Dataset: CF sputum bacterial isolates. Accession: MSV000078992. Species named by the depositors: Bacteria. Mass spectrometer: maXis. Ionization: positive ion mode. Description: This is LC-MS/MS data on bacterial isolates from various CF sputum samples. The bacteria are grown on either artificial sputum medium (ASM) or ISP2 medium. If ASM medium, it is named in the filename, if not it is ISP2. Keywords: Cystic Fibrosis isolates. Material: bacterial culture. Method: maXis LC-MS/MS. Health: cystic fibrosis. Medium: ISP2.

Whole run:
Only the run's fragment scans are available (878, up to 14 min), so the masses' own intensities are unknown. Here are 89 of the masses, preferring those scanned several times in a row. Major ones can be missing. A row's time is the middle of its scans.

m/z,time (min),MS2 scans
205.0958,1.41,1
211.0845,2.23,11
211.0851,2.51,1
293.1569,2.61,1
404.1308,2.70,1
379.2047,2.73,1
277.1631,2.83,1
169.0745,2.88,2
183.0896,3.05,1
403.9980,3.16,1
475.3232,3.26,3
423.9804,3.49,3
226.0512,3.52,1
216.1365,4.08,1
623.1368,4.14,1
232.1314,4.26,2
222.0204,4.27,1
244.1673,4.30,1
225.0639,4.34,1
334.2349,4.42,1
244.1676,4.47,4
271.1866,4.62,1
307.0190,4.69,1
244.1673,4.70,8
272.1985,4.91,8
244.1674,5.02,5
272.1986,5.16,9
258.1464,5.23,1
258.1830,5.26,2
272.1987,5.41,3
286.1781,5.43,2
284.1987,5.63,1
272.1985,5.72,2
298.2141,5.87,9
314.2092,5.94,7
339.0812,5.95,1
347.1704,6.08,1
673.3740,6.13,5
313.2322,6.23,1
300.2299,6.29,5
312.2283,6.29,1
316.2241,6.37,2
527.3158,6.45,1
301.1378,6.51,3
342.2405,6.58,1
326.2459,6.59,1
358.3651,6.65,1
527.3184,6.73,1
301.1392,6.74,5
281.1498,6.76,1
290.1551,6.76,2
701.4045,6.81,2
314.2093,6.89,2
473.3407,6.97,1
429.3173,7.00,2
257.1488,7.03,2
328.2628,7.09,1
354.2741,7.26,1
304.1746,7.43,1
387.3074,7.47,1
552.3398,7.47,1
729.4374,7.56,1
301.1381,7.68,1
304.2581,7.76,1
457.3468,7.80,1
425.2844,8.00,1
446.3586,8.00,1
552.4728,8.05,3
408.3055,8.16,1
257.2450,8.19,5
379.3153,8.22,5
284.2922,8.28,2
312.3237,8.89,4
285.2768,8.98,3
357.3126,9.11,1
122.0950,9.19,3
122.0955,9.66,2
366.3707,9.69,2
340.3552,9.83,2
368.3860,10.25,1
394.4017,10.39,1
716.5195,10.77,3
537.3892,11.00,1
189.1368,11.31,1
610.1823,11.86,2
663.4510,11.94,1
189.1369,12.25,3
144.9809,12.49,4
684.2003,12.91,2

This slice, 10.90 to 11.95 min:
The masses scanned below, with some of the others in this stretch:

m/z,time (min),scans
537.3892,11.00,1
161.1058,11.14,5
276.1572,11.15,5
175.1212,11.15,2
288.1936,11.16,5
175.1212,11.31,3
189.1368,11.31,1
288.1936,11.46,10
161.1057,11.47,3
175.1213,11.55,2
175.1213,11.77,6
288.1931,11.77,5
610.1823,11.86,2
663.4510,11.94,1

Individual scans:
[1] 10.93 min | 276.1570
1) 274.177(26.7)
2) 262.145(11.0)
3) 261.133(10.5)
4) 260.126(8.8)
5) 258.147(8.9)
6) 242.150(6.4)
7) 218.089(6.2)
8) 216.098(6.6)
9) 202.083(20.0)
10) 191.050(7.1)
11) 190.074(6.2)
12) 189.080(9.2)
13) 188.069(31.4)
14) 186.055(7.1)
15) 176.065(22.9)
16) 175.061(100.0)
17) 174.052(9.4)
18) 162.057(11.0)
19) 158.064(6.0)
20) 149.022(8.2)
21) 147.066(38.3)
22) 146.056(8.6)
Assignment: Best ion formula, uncertain: C16H22NO3+.

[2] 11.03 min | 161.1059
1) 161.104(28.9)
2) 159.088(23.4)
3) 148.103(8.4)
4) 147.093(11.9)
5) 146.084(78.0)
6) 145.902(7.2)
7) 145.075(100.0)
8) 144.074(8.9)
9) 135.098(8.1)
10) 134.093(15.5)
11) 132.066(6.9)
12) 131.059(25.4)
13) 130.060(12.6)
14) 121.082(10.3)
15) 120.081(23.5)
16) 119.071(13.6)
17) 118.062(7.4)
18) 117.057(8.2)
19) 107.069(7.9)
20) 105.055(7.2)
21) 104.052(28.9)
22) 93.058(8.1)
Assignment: Ion formula C10H13N2+; adduct and structure open.
Peak formulas, by exact mass: 147.093: C9H11N2+ (CH2 lost) | 146.084: C9H10N2+• | 145.075: C9H9N2+ (CH4 lost) | 120.081: C8H10N+ (C2H3N lost)

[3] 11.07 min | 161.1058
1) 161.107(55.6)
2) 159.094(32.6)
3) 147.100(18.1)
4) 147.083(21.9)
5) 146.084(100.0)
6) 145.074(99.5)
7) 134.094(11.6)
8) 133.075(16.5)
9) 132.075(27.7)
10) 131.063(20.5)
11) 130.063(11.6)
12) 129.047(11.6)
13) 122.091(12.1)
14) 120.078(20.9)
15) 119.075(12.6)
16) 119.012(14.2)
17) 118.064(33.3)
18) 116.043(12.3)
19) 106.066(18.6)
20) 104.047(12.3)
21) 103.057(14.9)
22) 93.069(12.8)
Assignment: Ion formula C10H13N2+; adduct and structure open. This scan alone may not settle the call. Much of the strong signal is not assigned to this ion.

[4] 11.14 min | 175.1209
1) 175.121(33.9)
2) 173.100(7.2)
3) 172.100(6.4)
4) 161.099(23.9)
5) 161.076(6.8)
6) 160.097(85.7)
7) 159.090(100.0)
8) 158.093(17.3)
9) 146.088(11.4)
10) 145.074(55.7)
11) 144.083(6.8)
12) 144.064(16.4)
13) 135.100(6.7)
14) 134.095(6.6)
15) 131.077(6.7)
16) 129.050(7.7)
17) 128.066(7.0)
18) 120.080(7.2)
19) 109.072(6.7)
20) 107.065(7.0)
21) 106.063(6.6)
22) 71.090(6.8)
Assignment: Best ion formula, uncertain: C11H15N2+. This scan alone may not settle the call. Much of the strong signal is not assigned to this ion.

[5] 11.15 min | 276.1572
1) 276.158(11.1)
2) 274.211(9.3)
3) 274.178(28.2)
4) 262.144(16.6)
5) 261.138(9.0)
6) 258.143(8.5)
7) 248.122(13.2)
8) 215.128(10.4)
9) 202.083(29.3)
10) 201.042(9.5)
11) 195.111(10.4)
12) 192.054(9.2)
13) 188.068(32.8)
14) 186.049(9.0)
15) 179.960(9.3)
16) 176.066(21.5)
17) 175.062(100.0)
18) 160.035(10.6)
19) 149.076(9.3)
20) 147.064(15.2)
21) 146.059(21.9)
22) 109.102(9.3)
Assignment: Best ion formula, uncertain: C16H22NO3+.

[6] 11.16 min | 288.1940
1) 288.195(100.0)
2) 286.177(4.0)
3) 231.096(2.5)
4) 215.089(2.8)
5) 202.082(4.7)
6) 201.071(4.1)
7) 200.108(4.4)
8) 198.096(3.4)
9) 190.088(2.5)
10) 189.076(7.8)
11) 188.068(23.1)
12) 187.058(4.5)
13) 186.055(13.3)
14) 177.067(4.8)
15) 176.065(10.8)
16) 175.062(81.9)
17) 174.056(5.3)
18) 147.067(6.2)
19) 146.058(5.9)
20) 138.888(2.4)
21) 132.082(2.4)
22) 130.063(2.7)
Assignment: Ion formula C18H26NO2+; adduct and structure open.

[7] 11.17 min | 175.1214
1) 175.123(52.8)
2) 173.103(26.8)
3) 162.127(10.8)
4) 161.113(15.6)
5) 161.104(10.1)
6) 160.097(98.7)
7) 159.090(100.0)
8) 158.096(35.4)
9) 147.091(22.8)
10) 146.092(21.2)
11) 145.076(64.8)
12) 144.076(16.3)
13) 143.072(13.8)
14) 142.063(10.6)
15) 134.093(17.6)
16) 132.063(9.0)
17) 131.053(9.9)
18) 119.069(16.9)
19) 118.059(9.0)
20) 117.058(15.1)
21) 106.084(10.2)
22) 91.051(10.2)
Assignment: C11H15N2+; most likely C11H14N2 as [M+H]+. No structure assigned. Much of the strong signal is not assigned to this ion.

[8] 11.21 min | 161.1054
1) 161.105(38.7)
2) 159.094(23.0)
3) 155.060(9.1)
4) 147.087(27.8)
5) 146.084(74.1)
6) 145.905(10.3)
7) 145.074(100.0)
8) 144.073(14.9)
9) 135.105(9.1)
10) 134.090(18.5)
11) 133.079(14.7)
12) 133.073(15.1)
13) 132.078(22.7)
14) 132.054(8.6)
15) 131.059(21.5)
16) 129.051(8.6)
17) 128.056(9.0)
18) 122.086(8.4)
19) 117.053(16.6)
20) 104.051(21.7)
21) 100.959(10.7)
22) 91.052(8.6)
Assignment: Ion formula C10H13N2+; adduct and structure open. This scan alone may not settle the call. Much of the strong signal is not assigned to this ion.

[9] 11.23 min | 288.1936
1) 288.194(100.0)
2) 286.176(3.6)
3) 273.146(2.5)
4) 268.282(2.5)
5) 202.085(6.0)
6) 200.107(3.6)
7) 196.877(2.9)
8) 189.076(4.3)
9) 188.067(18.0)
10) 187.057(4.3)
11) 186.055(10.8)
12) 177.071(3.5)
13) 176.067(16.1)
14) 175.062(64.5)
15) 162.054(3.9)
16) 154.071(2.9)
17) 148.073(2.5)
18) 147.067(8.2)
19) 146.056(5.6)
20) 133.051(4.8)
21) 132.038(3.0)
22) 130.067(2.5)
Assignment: Ion formula C18H26NO2+; adduct and structure open. This scan alone may not settle the call.

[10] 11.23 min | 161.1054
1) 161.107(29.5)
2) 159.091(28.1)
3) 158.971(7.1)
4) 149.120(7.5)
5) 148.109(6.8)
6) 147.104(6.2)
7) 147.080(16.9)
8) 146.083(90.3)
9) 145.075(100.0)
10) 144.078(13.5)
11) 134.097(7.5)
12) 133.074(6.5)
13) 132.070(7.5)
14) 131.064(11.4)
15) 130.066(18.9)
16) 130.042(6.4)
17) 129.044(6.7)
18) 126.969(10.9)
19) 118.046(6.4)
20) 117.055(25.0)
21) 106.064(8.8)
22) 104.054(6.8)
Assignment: C10H13N2+; most likely C10H12N2 as [M+H]+. No structure assigned. This scan alone may not settle the call.
Peak formulas, by exact mass: 161.107: C10H13N2+ (precursor) | 146.083: C9H10N2+• | 145.075: C9H9N2+ (CH4 lost) | 134.097: C9H12N+ (HCN lost) | 130.066: C9H8N+ (CH5N lost)

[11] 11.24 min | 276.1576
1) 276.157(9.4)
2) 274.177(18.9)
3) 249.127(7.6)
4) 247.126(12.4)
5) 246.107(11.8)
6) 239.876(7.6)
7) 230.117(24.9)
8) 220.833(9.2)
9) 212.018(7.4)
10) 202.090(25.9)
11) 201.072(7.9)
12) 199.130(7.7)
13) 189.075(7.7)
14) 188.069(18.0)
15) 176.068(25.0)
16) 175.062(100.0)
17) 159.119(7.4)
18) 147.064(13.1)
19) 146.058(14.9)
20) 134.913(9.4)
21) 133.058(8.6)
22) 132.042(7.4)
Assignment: Best ion formula, uncertain: C16H22NO3+.

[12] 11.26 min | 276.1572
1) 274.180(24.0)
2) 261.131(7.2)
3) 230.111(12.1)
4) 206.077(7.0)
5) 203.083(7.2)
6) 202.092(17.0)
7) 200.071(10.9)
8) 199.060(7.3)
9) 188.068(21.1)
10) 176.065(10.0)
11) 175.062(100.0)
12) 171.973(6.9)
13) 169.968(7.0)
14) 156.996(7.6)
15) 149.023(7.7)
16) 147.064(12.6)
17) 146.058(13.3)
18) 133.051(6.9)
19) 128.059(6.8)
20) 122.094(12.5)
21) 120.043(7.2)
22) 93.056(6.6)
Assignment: Best ion formula, uncertain: C16H22NO3+. Much of the strong signal is not assigned to this ion.

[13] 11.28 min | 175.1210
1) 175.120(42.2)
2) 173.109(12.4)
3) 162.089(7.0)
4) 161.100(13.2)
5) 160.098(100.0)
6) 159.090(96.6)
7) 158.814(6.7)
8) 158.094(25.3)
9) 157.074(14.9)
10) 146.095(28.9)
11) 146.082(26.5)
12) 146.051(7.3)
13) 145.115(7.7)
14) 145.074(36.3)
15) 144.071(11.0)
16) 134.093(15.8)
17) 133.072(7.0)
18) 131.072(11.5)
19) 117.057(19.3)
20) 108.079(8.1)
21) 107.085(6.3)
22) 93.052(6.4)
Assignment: Best ion formula, uncertain: C11H15N2+. This scan alone may not settle the call.

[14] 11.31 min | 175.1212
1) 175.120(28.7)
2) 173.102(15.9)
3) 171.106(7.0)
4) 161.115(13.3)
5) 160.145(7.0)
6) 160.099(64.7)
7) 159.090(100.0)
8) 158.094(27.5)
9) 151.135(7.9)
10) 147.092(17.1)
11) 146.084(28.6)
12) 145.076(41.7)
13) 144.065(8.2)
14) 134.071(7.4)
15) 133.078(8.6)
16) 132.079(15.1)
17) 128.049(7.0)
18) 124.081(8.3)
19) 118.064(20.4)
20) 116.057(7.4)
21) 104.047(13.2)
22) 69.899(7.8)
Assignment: Best ion formula, uncertain: C11H15N2+. This scan alone may not settle the call.

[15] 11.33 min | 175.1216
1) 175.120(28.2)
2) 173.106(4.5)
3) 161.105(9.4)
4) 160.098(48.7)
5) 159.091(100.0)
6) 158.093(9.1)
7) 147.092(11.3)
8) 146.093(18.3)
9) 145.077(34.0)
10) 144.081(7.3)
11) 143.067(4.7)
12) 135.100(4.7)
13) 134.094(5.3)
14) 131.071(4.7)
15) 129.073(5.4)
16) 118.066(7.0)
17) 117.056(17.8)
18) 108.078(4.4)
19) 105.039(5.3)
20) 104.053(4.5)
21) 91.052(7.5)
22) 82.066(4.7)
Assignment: C11H15N2+; most likely C11H14N2 as [M+H]+. No structure assigned.
Peak formulas, by exact mass: 159.091: C10H11N2+ (CH4 lost) | 147.092: C9H11N2+ (C2H4 lost) | 145.077: C9H9N2+ (C2H6 lost) | 144.081: C10H10N+ (CH5N lost) | 118.066: C8H8N+ (C3H7N lost)

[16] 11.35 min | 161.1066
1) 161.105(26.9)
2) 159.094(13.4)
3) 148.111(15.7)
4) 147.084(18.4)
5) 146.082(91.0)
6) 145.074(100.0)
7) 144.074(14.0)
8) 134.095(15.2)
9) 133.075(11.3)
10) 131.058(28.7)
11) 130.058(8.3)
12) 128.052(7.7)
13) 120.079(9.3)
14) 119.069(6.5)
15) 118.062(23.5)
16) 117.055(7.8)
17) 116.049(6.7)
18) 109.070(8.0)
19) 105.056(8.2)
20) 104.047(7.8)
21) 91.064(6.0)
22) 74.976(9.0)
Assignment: C10H13N2+; most likely C10H12N2 as [M+H]+. No structure assigned. Much of the strong signal is not assigned to this ion.

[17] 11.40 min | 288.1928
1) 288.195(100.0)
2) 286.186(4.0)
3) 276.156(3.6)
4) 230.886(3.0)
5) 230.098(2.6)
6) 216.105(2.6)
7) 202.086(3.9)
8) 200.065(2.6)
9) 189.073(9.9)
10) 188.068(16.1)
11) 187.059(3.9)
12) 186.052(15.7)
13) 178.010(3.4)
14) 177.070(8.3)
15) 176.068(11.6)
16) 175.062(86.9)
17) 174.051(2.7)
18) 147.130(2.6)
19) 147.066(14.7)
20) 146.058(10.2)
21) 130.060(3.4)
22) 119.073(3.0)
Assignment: Ion formula C18H26NO2+; adduct and structure open. This scan alone may not settle the call.

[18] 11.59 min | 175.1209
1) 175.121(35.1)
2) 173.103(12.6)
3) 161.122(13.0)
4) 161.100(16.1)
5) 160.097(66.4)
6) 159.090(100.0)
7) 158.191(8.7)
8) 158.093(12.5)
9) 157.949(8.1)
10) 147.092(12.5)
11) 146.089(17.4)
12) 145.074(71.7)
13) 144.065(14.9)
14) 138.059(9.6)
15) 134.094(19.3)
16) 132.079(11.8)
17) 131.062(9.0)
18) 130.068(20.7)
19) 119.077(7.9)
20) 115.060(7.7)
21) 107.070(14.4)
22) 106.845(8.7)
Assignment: Best ion formula, uncertain: C11H15N2+. This scan alone may not settle the call. Much of the strong signal is not assigned to this ion.

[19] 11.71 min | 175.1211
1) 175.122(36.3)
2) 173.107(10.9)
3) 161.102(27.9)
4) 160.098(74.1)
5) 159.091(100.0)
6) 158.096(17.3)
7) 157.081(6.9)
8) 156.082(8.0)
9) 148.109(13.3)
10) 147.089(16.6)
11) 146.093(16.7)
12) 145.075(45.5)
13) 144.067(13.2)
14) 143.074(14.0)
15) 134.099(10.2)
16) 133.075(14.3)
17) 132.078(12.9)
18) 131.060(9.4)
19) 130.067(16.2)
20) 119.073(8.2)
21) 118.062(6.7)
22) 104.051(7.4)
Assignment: C11H15N2+; most likely C11H14N2 as [M+H]+. No structure assigned.

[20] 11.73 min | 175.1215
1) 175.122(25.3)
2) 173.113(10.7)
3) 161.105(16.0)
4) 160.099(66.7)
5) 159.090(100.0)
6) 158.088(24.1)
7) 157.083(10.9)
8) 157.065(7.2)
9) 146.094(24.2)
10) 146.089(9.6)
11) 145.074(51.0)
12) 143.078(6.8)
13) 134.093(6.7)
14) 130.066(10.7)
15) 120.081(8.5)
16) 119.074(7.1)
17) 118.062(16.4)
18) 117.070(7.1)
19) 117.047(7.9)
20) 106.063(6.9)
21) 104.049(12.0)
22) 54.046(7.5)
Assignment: C11H15N2+; most likely C11H14N2 as [M+H]+. No structure assigned.

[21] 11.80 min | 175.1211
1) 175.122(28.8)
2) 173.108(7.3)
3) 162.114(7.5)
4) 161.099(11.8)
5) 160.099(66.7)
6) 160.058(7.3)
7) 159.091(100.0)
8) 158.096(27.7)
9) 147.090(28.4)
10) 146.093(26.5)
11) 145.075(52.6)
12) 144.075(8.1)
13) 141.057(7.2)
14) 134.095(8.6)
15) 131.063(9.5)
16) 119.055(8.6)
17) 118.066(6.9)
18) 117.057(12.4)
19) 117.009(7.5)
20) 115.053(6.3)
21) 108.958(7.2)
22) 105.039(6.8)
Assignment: C11H15N2+; most likely C11H14N2 as [M+H]+. No structure assigned.
Peak formulas, by exact mass: 175.122: C11H15N2+ (precursor) | 160.099: C10H12N2+• | 159.091: C10H11N2+ (CH4 lost) | 158.096: C11H12N+ (NH3 lost) | 145.075: C9H9N2+ (C2H6 lost) | 118.066: C8H8N+ (C3H7N lost) | 117.057: C8H7N+• | 115.053: C9H7+ (C2H8N2 lost)

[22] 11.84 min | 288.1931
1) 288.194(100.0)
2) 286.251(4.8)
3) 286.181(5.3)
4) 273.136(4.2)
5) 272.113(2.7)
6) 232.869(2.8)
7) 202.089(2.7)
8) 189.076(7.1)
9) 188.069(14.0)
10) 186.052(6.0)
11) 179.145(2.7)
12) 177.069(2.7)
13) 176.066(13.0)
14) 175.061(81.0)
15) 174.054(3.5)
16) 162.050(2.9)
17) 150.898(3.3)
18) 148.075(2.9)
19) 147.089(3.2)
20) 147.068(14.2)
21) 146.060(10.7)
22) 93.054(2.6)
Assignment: Best ion formula, uncertain: C18H26NO2+.

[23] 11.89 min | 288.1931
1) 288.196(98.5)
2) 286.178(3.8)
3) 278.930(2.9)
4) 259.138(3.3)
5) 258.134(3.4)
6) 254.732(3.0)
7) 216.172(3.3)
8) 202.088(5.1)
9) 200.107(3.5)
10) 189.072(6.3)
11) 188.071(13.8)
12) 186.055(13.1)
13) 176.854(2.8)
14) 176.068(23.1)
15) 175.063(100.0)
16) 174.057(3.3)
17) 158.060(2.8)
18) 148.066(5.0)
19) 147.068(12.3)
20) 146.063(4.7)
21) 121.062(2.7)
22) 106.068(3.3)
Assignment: Best ion formula, uncertain: C18H26NO2+.
Peak formulas, by exact mass: 288.196: C18H26NO2+ (precursor) | 147.068: C9H9NO+•

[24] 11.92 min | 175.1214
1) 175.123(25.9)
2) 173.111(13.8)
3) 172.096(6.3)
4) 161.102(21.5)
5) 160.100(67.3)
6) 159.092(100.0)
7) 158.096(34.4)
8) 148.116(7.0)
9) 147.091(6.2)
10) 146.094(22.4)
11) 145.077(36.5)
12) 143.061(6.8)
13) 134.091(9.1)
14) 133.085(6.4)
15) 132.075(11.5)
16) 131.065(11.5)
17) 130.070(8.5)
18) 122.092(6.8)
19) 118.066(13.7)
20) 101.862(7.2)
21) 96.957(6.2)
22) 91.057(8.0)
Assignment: C11H15N2+; most likely C11H14N2 as [M+H]+. No structure assigned.
Peak formulas, by exact mass: 175.123: C11H15N2+ (precursor) | 160.100: C10H12N2+• | 159.092: C10H11N2+ (CH4 lost) | 158.096: C11H12N+ (NH3 lost) | 145.077: C9H9N2+ (C2H6 lost) | 118.066: C8H8N+ (C3H7N lost)

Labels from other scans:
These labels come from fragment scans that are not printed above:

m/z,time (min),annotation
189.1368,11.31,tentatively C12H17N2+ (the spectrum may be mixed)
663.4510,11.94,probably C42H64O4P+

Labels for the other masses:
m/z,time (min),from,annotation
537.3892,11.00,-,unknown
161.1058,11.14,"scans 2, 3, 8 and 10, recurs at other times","probably C10H12N2 [M+H]+ (perhaps background, or a peak's tail)"
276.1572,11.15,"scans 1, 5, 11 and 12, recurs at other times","tentatively C16H22NO3+ (perhaps background, or a peak's tail)"
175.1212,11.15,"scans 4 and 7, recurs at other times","probably C11H14N2 [M+H]+ (the spectrum may be mixed) (perhaps background, or a peak's tail)"
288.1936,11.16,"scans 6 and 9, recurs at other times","probably C18H26NO2+ (perhaps background, or a peak's tail)"
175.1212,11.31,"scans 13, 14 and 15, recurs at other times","probably C11H14N2 [M+H]+ (perhaps background, or a peak's tail)"
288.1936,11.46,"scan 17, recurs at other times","probably C18H26NO2+ (perhaps background, or a peak's tail)"
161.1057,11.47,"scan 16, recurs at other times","probably C10H12N2 [M+H]+ (the spectrum may be mixed) (perhaps background, or a peak's tail)"
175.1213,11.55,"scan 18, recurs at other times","tentatively C11H15N2+ (the spectrum may be mixed) (perhaps background, or a peak's tail)"
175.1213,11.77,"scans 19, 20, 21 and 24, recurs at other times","probably C11H14N2 [M+H]+ (perhaps background, or a peak's tail)"
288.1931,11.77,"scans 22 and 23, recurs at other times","tentatively C18H26NO2+ (perhaps background, or a peak's tail)"
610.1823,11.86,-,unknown